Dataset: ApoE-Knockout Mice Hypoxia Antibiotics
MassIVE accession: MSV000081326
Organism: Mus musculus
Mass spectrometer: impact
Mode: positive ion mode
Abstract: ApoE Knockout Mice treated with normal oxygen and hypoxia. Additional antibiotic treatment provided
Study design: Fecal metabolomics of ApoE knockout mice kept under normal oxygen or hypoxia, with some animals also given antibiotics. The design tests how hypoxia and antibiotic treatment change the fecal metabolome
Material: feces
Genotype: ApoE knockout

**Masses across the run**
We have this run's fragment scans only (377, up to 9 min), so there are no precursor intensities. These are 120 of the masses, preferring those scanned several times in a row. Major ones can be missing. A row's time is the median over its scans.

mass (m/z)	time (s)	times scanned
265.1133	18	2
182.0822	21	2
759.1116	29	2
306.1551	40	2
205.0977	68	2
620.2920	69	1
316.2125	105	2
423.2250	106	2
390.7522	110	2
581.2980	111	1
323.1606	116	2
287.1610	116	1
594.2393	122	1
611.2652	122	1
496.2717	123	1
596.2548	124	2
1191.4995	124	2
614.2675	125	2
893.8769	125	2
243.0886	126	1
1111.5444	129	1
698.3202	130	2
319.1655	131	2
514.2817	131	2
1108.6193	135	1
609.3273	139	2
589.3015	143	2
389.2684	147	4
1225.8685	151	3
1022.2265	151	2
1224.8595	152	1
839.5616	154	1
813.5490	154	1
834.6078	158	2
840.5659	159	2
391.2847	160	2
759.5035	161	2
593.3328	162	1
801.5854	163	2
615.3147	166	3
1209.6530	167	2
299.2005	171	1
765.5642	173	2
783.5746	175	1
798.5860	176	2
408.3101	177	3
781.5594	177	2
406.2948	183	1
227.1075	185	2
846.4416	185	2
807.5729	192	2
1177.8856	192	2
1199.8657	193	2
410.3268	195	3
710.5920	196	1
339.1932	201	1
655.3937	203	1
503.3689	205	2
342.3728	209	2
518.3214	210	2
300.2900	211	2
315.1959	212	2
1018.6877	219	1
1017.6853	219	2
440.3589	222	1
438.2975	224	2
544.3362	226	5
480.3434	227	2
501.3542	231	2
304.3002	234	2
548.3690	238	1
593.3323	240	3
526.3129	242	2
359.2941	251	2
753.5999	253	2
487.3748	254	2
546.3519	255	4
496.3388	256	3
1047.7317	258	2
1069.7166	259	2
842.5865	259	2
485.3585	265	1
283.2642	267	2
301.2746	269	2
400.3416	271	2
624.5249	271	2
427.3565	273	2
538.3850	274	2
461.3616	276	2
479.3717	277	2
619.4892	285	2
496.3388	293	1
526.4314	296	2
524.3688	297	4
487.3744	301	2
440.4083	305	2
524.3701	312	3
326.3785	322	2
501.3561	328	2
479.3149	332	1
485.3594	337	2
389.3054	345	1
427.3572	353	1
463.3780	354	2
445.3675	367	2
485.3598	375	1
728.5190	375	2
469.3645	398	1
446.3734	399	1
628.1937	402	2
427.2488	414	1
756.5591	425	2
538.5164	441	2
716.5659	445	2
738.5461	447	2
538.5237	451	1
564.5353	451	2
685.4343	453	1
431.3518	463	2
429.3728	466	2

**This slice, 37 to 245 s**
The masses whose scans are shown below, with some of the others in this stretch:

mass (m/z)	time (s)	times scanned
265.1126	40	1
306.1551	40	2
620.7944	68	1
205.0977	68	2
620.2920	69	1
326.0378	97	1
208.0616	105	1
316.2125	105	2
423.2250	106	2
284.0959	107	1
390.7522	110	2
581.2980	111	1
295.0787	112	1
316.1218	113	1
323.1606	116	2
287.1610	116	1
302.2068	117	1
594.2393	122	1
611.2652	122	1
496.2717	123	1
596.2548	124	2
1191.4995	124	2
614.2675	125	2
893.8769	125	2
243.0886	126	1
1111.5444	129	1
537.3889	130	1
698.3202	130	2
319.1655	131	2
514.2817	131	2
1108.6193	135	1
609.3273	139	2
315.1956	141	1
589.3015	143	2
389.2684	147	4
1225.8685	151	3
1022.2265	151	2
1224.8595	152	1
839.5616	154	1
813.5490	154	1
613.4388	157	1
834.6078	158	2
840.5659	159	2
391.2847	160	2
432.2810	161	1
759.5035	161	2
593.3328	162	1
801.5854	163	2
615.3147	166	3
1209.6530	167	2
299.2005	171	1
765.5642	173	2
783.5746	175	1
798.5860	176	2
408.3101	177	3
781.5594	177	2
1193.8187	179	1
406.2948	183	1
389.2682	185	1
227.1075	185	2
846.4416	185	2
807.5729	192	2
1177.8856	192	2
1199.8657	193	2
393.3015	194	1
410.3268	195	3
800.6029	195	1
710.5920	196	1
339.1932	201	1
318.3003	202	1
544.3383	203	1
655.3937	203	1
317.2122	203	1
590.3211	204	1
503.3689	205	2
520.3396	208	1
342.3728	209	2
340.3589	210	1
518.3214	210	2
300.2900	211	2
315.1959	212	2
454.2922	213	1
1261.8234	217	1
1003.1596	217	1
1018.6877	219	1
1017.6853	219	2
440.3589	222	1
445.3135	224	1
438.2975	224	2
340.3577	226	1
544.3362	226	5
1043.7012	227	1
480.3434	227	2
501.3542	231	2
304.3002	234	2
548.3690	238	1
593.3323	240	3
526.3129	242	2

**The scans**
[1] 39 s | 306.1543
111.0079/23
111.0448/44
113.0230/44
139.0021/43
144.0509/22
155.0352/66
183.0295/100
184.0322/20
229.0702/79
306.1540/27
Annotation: Ion formula probably C13H24NO7+. Confidence 0.90.
Fragment ions: 306.1540: C13H24NO7+ precursor; 229.0702: C10H13O6+; 155.0352: C7H7O4+; 113.0230: C5H5O3+ (C8H19NO4 lost); 111.0448: C6H7O2+ (C7H17NO5 lost); 111.0079: C5H3O3+

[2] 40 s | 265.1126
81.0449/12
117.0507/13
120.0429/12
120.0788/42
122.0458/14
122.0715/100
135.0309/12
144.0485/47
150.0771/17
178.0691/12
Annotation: Ion formula probably C12H17N4OS+. Confidence 0.89. Class: Diazines.
Fragment ions: 178.0691: C10H12NS+ (C2H5N3O lost); 144.0485: C6H10NOS+ (C6H7N3 lost); 135.0309: C5H3N4O+ (C7H14S lost); 122.0715: C6H8N3+ (C6H9NOS lost); 81.0449: C4H5N2+ (C8H12N2OS lost)

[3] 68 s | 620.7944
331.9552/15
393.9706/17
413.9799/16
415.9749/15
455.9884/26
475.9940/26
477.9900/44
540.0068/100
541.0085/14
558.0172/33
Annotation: Likely inorganic or metal-containing ion. Confidence 0.80.

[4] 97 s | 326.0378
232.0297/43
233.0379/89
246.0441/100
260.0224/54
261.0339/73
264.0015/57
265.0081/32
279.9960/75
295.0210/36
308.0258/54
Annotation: [M+H]+ of C11H11N5O3S2, probably Urothion, CSc1c(C(O)CO)sc2nc3nc(N)[nH]c(=O)c3nc12. Confidence 0.76.
Fragment ions: 308.0258: C11H10N5O2S2+ (H2O lost); 279.9960: C9H6N5O2S2+ (C2H6O lost); 264.0015: C9H6N5OS2+ (piece *c1sc2nc3nc(N)[nH]c(=O)c3nc2c1SC); 260.0224: C10H6N5O2S+; 246.0441: C10H8N5OS+ (CH4O2S lost); 232.0297: C9H6N5OS+ (C2H6O2S lost)
Structure candidates for C11H11N5O3S2 [M+H]+, most likely first: Urothion, CSc1c(C(O)CO)sc2nc3nc(N)[nH]c(=O)c3nc12, p=76%; something else, p=24%

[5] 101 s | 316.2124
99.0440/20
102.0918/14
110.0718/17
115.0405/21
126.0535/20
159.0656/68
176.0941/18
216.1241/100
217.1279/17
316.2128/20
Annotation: Ion formula probably C16H30NO5+. Confidence 0.68.
Fragment ions: 316.2128: C16H30NO5+ precursor; 216.1241: C10H18NO4+ (C6H12O lost); 159.0656: C7H11O4+ (C9H19NO lost); 115.0405: C5H7O3+; 102.0918: C5H12NO+; 99.0440: C5H7O2+
Structure candidates for C16H29NO5 [M+H]+, most likely first: COC(=O)CCC(=O)OCCN1C(C)(C)CC(O)CC1(C)C, p=40%; something else, p=60%

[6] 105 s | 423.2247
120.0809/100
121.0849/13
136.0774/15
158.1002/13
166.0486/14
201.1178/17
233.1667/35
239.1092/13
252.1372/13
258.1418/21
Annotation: Ion C20H31N4O6+, likely [M+H]+ of C20H30N4O6; structure open. Confidence 0.88. Class: Polypeptides. This scan alone may not settle the call.
Fragment ions: 233.1667: C14H21N2O+ (C6H10N2O5 lost); 136.0774: C8H10NO+; 120.0809: C8H10N+
Structure candidates for C20H30N4O6 [M+H]+, most likely first: CCC(C)C(NC(=O)C(N)Cc1ccccc1)C(=O)NC(CO)C(=O)NCC(=O)O (in silico), p=15%; something else, p=85%

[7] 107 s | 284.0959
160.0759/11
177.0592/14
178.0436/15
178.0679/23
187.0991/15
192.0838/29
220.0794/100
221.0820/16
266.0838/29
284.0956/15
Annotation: Ion C13H18NO4S+, likely [M+H]+ of C13H17NO4S; structure open. Confidence 0.85.
Fragment ions: 284.0956: C13H18NO4S+ precursor; 266.0838: C13H16NO3S+ (H2O lost); 220.0794: C12H14NOS+ (CH2O2 + H2O lost); 192.0838: C11H14NS+ (C2H4O4 lost); 178.0679: C10H12NS+ (C3H6O4 lost); 177.0592: C7H13O3S+ (C6H5NO lost); 160.0759: C10H10NO+ (C3H8O3S lost)

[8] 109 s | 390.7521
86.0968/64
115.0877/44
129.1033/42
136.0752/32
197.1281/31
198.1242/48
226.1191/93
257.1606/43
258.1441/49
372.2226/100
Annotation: Small ions: 115.0877 C5H11N2O+, 86.0968 C5H12N+. Commonly read as 86.0968 (leucine or isoleucine immonium), though other structures fit.

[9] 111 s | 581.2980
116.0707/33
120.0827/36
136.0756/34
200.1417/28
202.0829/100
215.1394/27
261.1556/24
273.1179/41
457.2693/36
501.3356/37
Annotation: Precursor loses HPO3 to 501.3356. Small ions: 116.0707 C5H10NO2+.

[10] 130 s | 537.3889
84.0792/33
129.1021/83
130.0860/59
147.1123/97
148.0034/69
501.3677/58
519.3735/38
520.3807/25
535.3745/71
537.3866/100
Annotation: Ion C30H53N2O6+, likely [M+H]+ of C30H52N2O6; structure open. Confidence 0.98. Class: Steroids and steroid derivatives.
Fragment ions: 537.3866: C30H53N2O6+ precursor; 501.3677: C30H49N2O4+ (2 H2O lost); 147.1123: C6H15N2O2+; 130.0860: C6H12NO2+; 129.1021: C6H13N2O+
Structure candidates for C30H52N2O6 [M+H]+, most likely first: Lys-bMCA, CC(CCC(=O)NC(CCCCN)C(=O)O)C1CCC2C3C(O)C(O)C4CC(O)CCC4(C)C3CCC12C (in silico), p=13%; something else, p=87%

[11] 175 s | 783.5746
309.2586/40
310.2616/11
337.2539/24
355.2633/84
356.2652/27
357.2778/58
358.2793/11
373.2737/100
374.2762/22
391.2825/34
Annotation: Ion formula probably C48H79O8+. Confidence 0.59.
Fragment ions: 391.2825: C24H39O4+; 373.2737: C24H37O3+; 357.2778: C24H37O2+; 355.2633: C24H35O2+; 337.2539: C24H33O+; 309.2586: C23H33+
Structure candidates for C48H78O8 [M+H]+, most likely first: CC(CCC(=O)OC1CCC2(C)C(C1)CC(O)C1C2CC(O)C2(C)C(C(C)CCC(=O)O)CCC12)C1CCC2C3CCC4CC(O)CCC4(C)C3CC(O)C12C, p=29%; CC(CCC(=O)O)C1CCC2C3C(O)CC4CC(OC(=O)CCC(C)C5CCC6C7C(O)CC8CC(O)CCC8(C)C7CC(O)C56C)CCC4(C)C3CCC12C, p=14%; CC(CCC(=O)OC1CCC2(C)C(C1)CC(O)C1C2CC(O)C2(C)C(C(C)CCC(=O)O)CCC12)C1CCC2C3C(O)CC4CC(O)CCC4(C)C3CCC12C, p=4%; something else, p=53%

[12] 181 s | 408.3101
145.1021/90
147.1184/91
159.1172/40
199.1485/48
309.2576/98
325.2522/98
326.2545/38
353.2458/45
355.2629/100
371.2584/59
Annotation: [M+NH4]+ of C24H38O4; probably 12-Ketolithocholic acid, CC(CCC(=O)O)C1CCC2C3CCC4CC(O)CCC4(C)C3CC(=O)C12C or a near isomer. Confidence 0.87. Class: Steroids and steroid derivatives.
Fragment ions: 355.2629: C24H35O2+ (2 H2O + NH3 lost); 325.2522: C23H33O+; 309.2576: C23H33+; 199.1485: C15H19+; 159.1172: C12H15+; 147.1184: C11H15+; 145.1021: C11H13+
Structure candidates for C24H38O4 [M+NH4]+, most likely first: 12-Ketolithocholic acid, CC(CCC(=O)O)C1CCC2C3CCC4CC(O)CCC4(C)C3CC(=O)C12C, p=40%; 7alpha-hydroxy-3-oxo-5beta-cholan-24-oate, CC(CCC(=O)O)C1CCC2C3C(O)CC4CC(=O)CCC4(C)C3CCC12C, p=8%; 7beta-Hydroxy-12-oxo-5beta-cholan-24-oic Acid, CC(CCC(=O)O)C1CCC2C3C(O)CC4CCCCC4(C)C3CC(=O)C12C, p=5%; CC(CCC(=O)O)C1CCC2C3CC(=O)C4CC(O)CCC4(C)C3CCC12C, p=3%; something else, p=44%

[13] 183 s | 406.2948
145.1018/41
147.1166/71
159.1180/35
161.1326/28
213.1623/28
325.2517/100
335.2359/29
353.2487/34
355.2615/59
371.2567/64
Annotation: Ion C24H40NO4+, likely [M+NH4]+ of C24H36O4; structure open. Confidence 0.85.
Fragment ions: 371.2567: C24H35O3+ (H2O + NH3 lost); 353.2487: C24H33O2+ (2 H2O + NH3 lost); 335.2359: C24H31O+; 325.2517: C23H33O+; 161.1326: C12H17+; 159.1180: C12H15+; 147.1166: C11H15+; 145.1018: C11H13+
Structure candidates, most likely first: 3,12-Diketocholanic acid, CC(CCC(=O)O)C1CCC2C3CCC4CC(=O)CCC4(C)C3CC(=O)C12C as [M+NH4]+, p=49%; CC(CCC(N)=O)C1CCC2C3C(O)CC4CC(O)CCC4(C)C3CC(=O)C12C as [M+H]+, p=4%; 7,12-Dioxo-5beta-cholan-24-oic acid, CC(CCC(=O)O)C1CCC2C3C(=O)CC4CCCCC4(C)C3CC(=O)C12C as [M+NH4]+, p=3%; something else, p=44%

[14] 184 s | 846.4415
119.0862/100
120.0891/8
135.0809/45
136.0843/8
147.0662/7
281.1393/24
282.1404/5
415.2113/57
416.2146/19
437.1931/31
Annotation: Ion formula probably C48H64NO12+. This ion alone may not settle the call. Confidence 0.70.
Fragment ions: 437.1931: C33H25O+; 415.2113: C24H31O6+; 281.1393: C15H21O5+; 147.0662: C6H11O4+; 135.0809: C9H11O+; 119.0862: C9H11+

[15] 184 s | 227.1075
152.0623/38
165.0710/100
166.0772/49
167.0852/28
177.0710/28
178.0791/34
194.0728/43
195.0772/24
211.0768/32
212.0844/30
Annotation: Tentatively Pinosylvin methyl ether, COc1cc(O)cc(C=Cc2ccccc2)c1 (C15H14O2, [M+H]+). Confidence 0.62. Class: Stilbenes.
Fragment ions: 211.0768: C14H11O2+ (CH4 lost); 177.0710: C14H9+; 167.0852: C13H11+ (C2H4O2 lost); 165.0710: C13H9+ (C2H6O2 lost)
Structure candidates for C15H14O2 [M+H]+, most likely first: Pinosylvin methyl ether, COc1cc(O)cc(C=Cc2ccccc2)c1, p=62%; 5-methoxy-2-[(E)-2-phenylethenyl]phenol, COc1ccc(C=Cc2ccccc2)c(O)c1, p=6%; something else, p=32%

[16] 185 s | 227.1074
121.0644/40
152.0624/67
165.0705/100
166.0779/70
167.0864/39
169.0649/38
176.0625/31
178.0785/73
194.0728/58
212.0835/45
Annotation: Tentatively Pinosylvin methyl ether, COc1cc(O)cc(C=Cc2ccccc2)c1 (C15H14O2, [M+H]+). Confidence 0.62. Class: Stilbenes.
Fragment ions: 169.0649: C12H9O+ (C3H6O lost); 167.0864: C13H11+ (C2H4O2 lost); 165.0705: C13H9+ (C2H6O2 lost); 121.0644: C8H9O+ (C7H6O lost)
Structure candidates for C15H14O2 [M+H]+, most likely first: Pinosylvin methyl ether, COc1cc(O)cc(C=Cc2ccccc2)c1, p=62%; 5-methoxy-2-[(E)-2-phenylethenyl]phenol, COc1ccc(C=Cc2ccccc2)c(O)c1, p=6%; something else, p=32%

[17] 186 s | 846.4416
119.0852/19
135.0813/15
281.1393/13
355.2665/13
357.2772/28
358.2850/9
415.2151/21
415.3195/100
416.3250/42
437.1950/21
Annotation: Ion C48H64NO12+, likely [2M+NH4]+ of C24H30O6; structure open. This ion alone may not settle the call. Confidence 0.78.
Fragment ions: 415.3195: C27H43O3+; 357.2772: C24H37O2+; 355.2665: C24H35O2+; 281.1393: C15H21O5+; 135.0813: C9H11O+; 119.0852: C9H11+

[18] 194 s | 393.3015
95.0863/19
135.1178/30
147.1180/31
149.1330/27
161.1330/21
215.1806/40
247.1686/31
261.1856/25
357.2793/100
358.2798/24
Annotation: [M+H]+ of C24H40O4; a weak lead is Deoxycholic acid, CC(CCC(=O)O)C1CCC2C3CCC4CC(O)CCC4(C)C3CC(O)C12C or something close to it. Confidence 0.69. Class: Steroids and steroid derivatives.
Fragment ions: 357.2793: C24H37O2+ (2 H2O lost); 261.1856: C17H25O2+ (C7H16O2 lost); 247.1686: C16H23O2+ (C8H18O2 lost); 215.1806: C16H23+ (C8H18O4 lost); 161.1330: C12H17+; 149.1330: C11H17+; 147.1180: C11H15+; 135.1178: C10H15+; 95.0863: C7H11+
Structure candidates for C24H40O4 [M+H]+, most likely first: Deoxycholic acid, CC(CCC(=O)O)C1CCC2C3CCC4CC(O)CCC4(C)C3CC(O)C12C, p=37%; Hyodeoxycholic acid, CC(CCC(=O)O)C1CCC2C3CC(O)C4CC(O)CCC4(C)C3CCC12C, p=11%; ChenoDeoxyCholic acid, CC(CCC(=O)O)C1CCC2C3C(O)CC4CC(O)CCC4(C)C3CCC12C, p=11%; CC(CCC(=O)O)C1CCC2C3CCC4CC(O)CCC4(C)C3C(O)CC12C, p=4%; something else, p=37%

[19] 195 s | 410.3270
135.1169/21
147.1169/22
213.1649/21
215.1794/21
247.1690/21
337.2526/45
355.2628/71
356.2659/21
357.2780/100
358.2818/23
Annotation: Elutes with scan 18, and together they fit one molecule, C24H40O4, as [M+H]+ there and [M+NH4]+ here. [M+NH4]+ of C24H40O4; probably Deoxycholic acid, CC(CCC(=O)O)C1CCC2C3CCC4CC(O)CCC4(C)C3CC(O)C12C or a near isomer. Confidence 0.90. Class: Steroids and steroid derivatives.
Fragment ions: 357.2780: C24H37O2+ (2 H2O + NH3 lost); 215.1794: C16H23+; 213.1649: C16H21+; 147.1169: C11H15+; 135.1169: C10H15+
Structure candidates for C24H40O4 [M+NH4]+, most likely first: Deoxycholic acid, CC(CCC(=O)O)C1CCC2C3CCC4CC(O)CCC4(C)C3CC(O)C12C, p=15%; Hyodeoxycholic acid, CC(CCC(=O)O)C1CCC2C3CC(O)C4CC(O)CCC4(C)C3CCC12C, p=11%; ChenoDeoxyCholic acid, CC(CCC(=O)O)C1CCC2C3C(O)CC4CC(O)CCC4(C)C3CCC12C, p=7%; CC1CCC2(C)C(C1)CC(O)C1C3CCC(C(C)CCC(=O)O)C3C(O)CC12, p=6%; CC(CCC(=O)O)C1CCC2C3CCC4CC(O)CCC4(C)C3C(O)CC12C, p=4%; something else, p=57%

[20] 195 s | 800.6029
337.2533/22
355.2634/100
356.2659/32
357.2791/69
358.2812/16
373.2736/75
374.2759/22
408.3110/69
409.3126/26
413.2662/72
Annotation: Ion formula probably C48H82NO8+. Confidence 0.62.
Fragment ions: 408.3110: C24H42NO4+; 373.2736: C24H37O3+; 357.2791: C24H37O2+; 355.2634: C24H35O2+; 337.2533: C24H33O+

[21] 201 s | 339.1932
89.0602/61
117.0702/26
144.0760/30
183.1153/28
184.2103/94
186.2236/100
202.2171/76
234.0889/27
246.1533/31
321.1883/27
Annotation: Ion formula probably C20H28NaO3+. This ion alone may not settle the call. Much of the strong signal is not assigned to this ion.

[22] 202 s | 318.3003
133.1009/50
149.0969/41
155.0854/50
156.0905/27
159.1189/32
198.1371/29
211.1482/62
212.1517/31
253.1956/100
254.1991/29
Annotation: Ion formula C18H40NO3+; adduct and structure open. This ion alone may not settle the call. Much of the strong signal is not assigned to this ion.

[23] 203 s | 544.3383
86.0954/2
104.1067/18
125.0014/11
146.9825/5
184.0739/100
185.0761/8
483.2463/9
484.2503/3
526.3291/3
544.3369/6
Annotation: Probably LPC 20:4, C28H50NO7P, as [M+H]+. Confidence 0.88.
Fragment ions: 544.3369: C28H51NO7P+ precursor; 184.0739: C5H15NO4P+; 125.0014: C2H6O4P+; 104.1067: C5H14NO+

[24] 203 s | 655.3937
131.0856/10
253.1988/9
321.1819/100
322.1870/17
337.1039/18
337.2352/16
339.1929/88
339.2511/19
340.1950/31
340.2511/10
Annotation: Ion formula probably C40H56NaO6+. This scan alone may not settle the call. Confidence 0.74.
Fragment ions: 339.1929: C20H28NaO3+; 337.2352: C18H34NaO4+; 321.1819: C20H26NaO2+; 131.0856: C10H11+

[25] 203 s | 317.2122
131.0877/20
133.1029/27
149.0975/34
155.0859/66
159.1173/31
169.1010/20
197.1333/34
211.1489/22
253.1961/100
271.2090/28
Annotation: Ion formula C20H29O3+; adduct and structure open. Confidence 0.99.
Fragment ions: 253.1961: C19H25+ (CH2O2 + H2O lost); 211.1489: C16H19+ (C4H10O3 lost); 197.1333: C15H17+ (C5H12O3 lost); 169.1010: C13H13+ (C7H16O3 lost); 159.1173: C12H15+ (C8H14O3 lost); 155.0859: C12H11+ (C8H18O3 lost); 149.0975: C10H13O+ (C10H16O2 lost); 133.1029: C10H13+ (C10H16O3 lost)

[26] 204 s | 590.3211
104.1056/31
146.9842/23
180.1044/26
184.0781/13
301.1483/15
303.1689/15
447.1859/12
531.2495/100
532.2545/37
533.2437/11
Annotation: Tentatively the lipid LPC 22:6 (C30H50NO7P, [M+Na]+). Confidence 0.61.
Fragment ions: 531.2495: C27H41NaO7P+ (C3H9N lost); 303.1689: C13H29NaO4P+; 146.9842: C4H4O4P+

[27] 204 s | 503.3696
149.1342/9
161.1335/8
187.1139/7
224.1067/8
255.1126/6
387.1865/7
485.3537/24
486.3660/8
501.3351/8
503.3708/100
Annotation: Small ions: 161.1335 C12H17+, 149.1342 C11H17+.

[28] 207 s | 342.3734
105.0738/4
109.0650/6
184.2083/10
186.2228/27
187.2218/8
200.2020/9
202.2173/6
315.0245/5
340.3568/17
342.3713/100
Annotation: Ion formula probably C22H48NO+.

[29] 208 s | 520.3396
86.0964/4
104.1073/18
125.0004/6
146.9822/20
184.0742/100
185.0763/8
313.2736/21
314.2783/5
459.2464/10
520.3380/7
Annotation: Tentatively the lipid LPC 18:2 (C26H50NO7P, [M+H]+). Confidence 0.54.
Fragment ions: 520.3380: C26H51NO7P+ precursor; 313.2736: C19H37O3+; 184.0742: C5H15NO4P+; 125.0004: C2H6O4P+; 104.1073: C5H14NO+; 86.0964: C5H12N+

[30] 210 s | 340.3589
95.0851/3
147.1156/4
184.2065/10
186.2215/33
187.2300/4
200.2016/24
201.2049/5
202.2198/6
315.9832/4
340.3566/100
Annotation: Ion C22H46NO+, likely [M]+ of C22H46NO; structure open. Confidence 0.91.
Fragment ions: 340.3566: C22H46NO+ precursor; 200.2016: C12H26NO+ (C10H20 lost); 186.2215: C12H28N+ (C10H18O lost); 184.2065: C12H26N+ (C10H20O lost); 95.0851: C7H11+
Structure candidates for C22H46NO [M]+, most likely first: CCCCCCCCCC[N+](C)(C)CCCCCCCCC(C)=O (in silico), p=21%; something else, p=79%

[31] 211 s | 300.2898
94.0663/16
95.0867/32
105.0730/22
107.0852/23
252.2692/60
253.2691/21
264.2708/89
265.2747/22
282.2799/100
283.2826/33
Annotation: Ion C18H38NO2+, likely [M+H]+ of C18H37NO2; structure open. Confidence 0.71.
Fragment ions: 282.2799: C18H36NO+ (H2O lost); 264.2708: C18H34N+ (2 H2O lost); 252.2692: C17H34N+ (CH4O2 lost); 107.0852: C8H11+; 95.0867: C7H11+; 94.0663: C6H8N+

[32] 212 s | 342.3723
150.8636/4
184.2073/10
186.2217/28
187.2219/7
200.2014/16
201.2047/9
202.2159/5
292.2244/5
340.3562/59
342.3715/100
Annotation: Ion formula probably C22H48NO+. This scan alone may not settle the call.

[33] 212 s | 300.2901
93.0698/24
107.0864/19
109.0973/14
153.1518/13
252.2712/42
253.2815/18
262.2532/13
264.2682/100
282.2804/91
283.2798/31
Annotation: Tentatively the lipid SPB 18:1;O2 (C18H37NO2, [M+H]+). Confidence 0.58.
Fragment ions: 282.2804: C18H36NO+ (H2O lost); 264.2682: C18H34N+ (2 H2O lost); 252.2712: C17H34N+ (CH4O2 lost); 107.0864: C8H11+; 93.0698: C7H9+

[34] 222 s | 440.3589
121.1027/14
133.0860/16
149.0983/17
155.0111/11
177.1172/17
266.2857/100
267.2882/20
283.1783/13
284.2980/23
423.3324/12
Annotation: Precursor loses NH3 to 423.3324. Small ions: 121.1027 C9H13+.

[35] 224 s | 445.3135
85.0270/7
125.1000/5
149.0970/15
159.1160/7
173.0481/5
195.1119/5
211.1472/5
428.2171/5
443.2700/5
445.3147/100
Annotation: Not annotated.

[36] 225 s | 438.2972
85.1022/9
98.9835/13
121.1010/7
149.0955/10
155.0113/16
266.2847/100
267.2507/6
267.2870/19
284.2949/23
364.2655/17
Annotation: Tentatively the lipid LPE O-16:1 (C21H44NO6P, [M+H]+). Confidence 0.56.
Fragment ions: 284.2949: C18H38NO+ (C3H7O5P lost); 266.2847: C18H36N+ (C3H9O6P lost); 155.0113: C3H8O5P+; 149.0955: C10H13O+; 121.1010: C9H13+; 98.9835: H4O4P+; 85.1022: C6H13+

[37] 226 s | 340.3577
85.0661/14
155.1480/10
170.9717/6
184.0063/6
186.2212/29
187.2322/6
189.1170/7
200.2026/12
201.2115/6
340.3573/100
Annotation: Ion formula probably C22H46NO+.

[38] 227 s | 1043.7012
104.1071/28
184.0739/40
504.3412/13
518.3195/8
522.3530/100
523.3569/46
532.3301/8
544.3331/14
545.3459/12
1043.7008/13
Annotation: Ion formula C52H105N2O14P2+; adduct and structure open. Much of the strong signal is not assigned to this ion.

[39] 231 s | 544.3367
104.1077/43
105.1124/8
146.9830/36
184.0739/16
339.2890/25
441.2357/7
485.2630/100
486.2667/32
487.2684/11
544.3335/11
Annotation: Ion C26H52NNaO7P+, likely [M+Na]+ of C26H52NO7P; structure open. Confidence 0.95.
Fragment ions: 544.3335: C26H52NNaO7P+ precursor; 485.2630: C23H43NaO7P+ (C3H9N lost); 441.2357: C21H39NaO6P+ (C5H13NO lost); 146.9830: C2H5NaO4P+; 104.1077: C5H14NO+

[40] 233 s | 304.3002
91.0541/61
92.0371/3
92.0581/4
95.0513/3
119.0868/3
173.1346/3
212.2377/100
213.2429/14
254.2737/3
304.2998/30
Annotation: Ion formula C21H38N+; adduct and structure open. Confidence 0.98. Class: Benzene and substituted derivatives. This scan alone may not settle the call.
Fragment ions: 304.2998: C21H38N+ precursor; 212.2377: C14H30N+ (C7H8 lost); 91.0541: C7H7+

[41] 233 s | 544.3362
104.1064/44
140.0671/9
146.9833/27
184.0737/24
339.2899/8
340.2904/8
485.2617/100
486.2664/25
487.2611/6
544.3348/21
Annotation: Ion formula probably C26H52NNaO7P+. Confidence 0.59.
Fragment ions: 544.3348: C26H52NNaO7P+ precursor; 485.2617: C23H43NaO7P+ (C3H9N lost); 104.1064: C5H14NO+

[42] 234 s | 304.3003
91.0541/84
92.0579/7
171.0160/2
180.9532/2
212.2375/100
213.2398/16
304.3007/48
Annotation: Ion formula C21H38N+; adduct and structure open. Confidence 0.97. Class: Benzene and substituted derivatives. This scan alone may not settle the call.
Fragment ions: 304.3007: C21H38N+ precursor; 212.2375: C14H30N+ (C7H8 lost); 91.0541: C7H7+

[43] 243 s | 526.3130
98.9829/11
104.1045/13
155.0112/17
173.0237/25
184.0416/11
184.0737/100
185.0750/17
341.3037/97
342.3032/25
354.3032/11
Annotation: Tentatively the lipid LPS 18:0 (C24H48NO9P, [M+H]+). Confidence 0.54.
Fragment ions: 354.3032: C21H40NO3+ (C3H9O6P lost); 342.3032: C20H40NO3+ (C4H9O6P lost); 341.3037: C21H41O3+ (C3H8NO6P lost); 184.0737: C5H15NO4P+; 155.0112: C3H8O5P+

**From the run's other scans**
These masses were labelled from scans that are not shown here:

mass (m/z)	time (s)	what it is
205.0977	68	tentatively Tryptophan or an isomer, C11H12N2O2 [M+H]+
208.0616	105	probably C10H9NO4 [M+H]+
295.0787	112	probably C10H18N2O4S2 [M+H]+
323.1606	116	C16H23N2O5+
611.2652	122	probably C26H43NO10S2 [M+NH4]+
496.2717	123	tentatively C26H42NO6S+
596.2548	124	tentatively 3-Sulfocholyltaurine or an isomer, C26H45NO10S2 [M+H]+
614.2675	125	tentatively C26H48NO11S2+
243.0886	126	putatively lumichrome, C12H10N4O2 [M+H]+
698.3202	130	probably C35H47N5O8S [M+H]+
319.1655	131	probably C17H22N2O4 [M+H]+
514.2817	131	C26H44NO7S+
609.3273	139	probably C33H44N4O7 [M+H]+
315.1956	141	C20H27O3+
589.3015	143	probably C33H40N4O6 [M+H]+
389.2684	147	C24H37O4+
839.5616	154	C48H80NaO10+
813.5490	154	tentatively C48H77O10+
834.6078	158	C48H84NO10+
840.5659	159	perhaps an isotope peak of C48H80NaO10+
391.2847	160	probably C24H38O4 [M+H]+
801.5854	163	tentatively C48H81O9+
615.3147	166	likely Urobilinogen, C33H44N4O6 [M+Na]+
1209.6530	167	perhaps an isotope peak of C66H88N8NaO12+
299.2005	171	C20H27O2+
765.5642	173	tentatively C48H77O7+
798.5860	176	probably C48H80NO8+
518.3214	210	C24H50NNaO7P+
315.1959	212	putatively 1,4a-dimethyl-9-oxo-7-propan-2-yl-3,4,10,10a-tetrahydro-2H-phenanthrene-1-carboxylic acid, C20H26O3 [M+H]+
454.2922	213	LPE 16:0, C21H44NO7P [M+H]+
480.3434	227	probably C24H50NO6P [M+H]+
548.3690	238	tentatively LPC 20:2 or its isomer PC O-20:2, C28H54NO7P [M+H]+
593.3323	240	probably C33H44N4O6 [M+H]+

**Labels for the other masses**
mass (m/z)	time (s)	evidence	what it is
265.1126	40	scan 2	tentatively C12H17N4OS+
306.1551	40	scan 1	tentatively C13H24NO7+
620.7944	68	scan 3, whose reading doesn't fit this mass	unlabelled
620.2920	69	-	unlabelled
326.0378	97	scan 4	likely Urothion, C11H11N5O3S2 [M+H]+
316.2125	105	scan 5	tentatively C16H30NO5+
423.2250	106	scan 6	probably C20H30N4O6 [M+H]+
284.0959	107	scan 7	probably C13H17NO4S [M+H]+
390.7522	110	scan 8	unlabelled
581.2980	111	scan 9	unlabelled
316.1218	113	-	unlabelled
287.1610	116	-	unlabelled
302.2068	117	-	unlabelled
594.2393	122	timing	probably [M+H]+ of the molecule that gives 611.2652 (C26H43NO10S2)
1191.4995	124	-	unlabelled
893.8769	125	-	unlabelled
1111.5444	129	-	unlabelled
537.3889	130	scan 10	probably C30H52N2O6 [M+H]+
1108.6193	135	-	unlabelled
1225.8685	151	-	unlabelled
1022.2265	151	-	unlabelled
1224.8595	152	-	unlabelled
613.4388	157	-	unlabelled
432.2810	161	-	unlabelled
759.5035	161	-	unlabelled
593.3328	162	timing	probably [M+H]+ of the molecule that gives 615.3147 (likely Urobilinogen)
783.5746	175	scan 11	tentatively C48H79O8+
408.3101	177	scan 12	likely 12-Ketolithocholic acid or an isomer, C24H38O4 [M+NH4]+
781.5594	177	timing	probably [2M+H]+ of the molecule that gives 408.3101 (likely 12-Ketolithocholic acid or an isomer)
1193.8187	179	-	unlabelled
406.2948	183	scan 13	probably C24H36O4 [M+NH4]+
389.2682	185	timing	probably [M+H]+ of the molecule that gives 406.2948 (C24H36O4)
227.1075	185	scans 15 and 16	tentatively Pinosylvin methyl ether, C15H14O2 [M+H]+
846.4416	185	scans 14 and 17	probably C24H30O6 [2M+NH4]+
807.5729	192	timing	probably [2M+Na]+ of the molecule that gives 410.3268 (likely Deoxycholic acid or an isomer)
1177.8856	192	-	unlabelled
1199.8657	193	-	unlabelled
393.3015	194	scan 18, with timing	probably [M+H]+ of the molecule that gives 410.3268 (likely Deoxycholic acid or an isomer)
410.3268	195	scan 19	likely Deoxycholic acid or an isomer, C24H40O4 [M+NH4]+
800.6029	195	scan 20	tentatively C48H82NO8+
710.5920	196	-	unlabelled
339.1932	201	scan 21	tentatively C20H28NaO3+ (the spectrum may be mixed)
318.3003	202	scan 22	probably C18H40NO3+ (the spectrum may be mixed)
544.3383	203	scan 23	likely LPC 20:4, C28H50NO7P [M+H]+
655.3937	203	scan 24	tentatively C40H56NaO6+
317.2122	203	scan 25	C20H29O3+
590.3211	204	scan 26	tentatively LPC 22:6, C30H50NO7P [M+Na]+
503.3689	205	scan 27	unlabelled
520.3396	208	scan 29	tentatively LPC 18:2, C26H50NO7P [M+H]+
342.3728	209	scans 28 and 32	tentatively C22H48NO+
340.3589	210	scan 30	probably C22H46NO [M]+
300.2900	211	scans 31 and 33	tentatively SPB 18:1;O2, C18H37NO2 [M+H]+
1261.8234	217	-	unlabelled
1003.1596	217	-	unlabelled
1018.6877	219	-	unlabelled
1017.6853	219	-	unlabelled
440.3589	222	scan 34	unlabelled
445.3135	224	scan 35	unlabelled
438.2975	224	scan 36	tentatively LPE O-16:1, C21H44NO6P [M+H]+
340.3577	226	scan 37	tentatively C22H46NO+
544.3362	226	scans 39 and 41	probably C26H52NO7P [M+Na]+
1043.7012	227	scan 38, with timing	probably [2M+H]+ of the molecule that gives 544.3362 (C26H52NO7P)
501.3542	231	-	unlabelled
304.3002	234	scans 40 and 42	probably C21H38N+
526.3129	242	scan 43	tentatively LPS 18:0, C24H48NO9P [M+H]+

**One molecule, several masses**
- At 122 s, 2 masses probably come from one molecule, C26H43NO10S2: 611.2652 [M+NH4]+ and 594.2393 [M+H]+.
- At 166 s, 2 masses probably come from one molecule, likely Urobilinogen (C33H44N4O6): 615.3147 [M+Na]+ and 593.3328 [M+H]+.
- At 177 s, 2 masses probably come from one molecule, likely 12-Ketolithocholic acid or an isomer (C24H38O4): 408.3101 [M+NH4]+ and 781.5594 [2M+H]+.
- At 183 s, 2 masses probably come from one molecule, C24H36O4: 406.2948 [M+NH4]+ and 389.2682 [M+H]+.
- At 195 s, 3 masses probably come from one molecule, likely Deoxycholic acid or an isomer (C24H40O4): 410.3268 [M+NH4]+, 393.3015 [M+H]+ and 807.5729 [2M+Na]+.
- At 226 s, 2 masses probably come from one molecule, C26H52NO7P: 544.3362 [M+Na]+ and 1043.7012 [2M+H]+.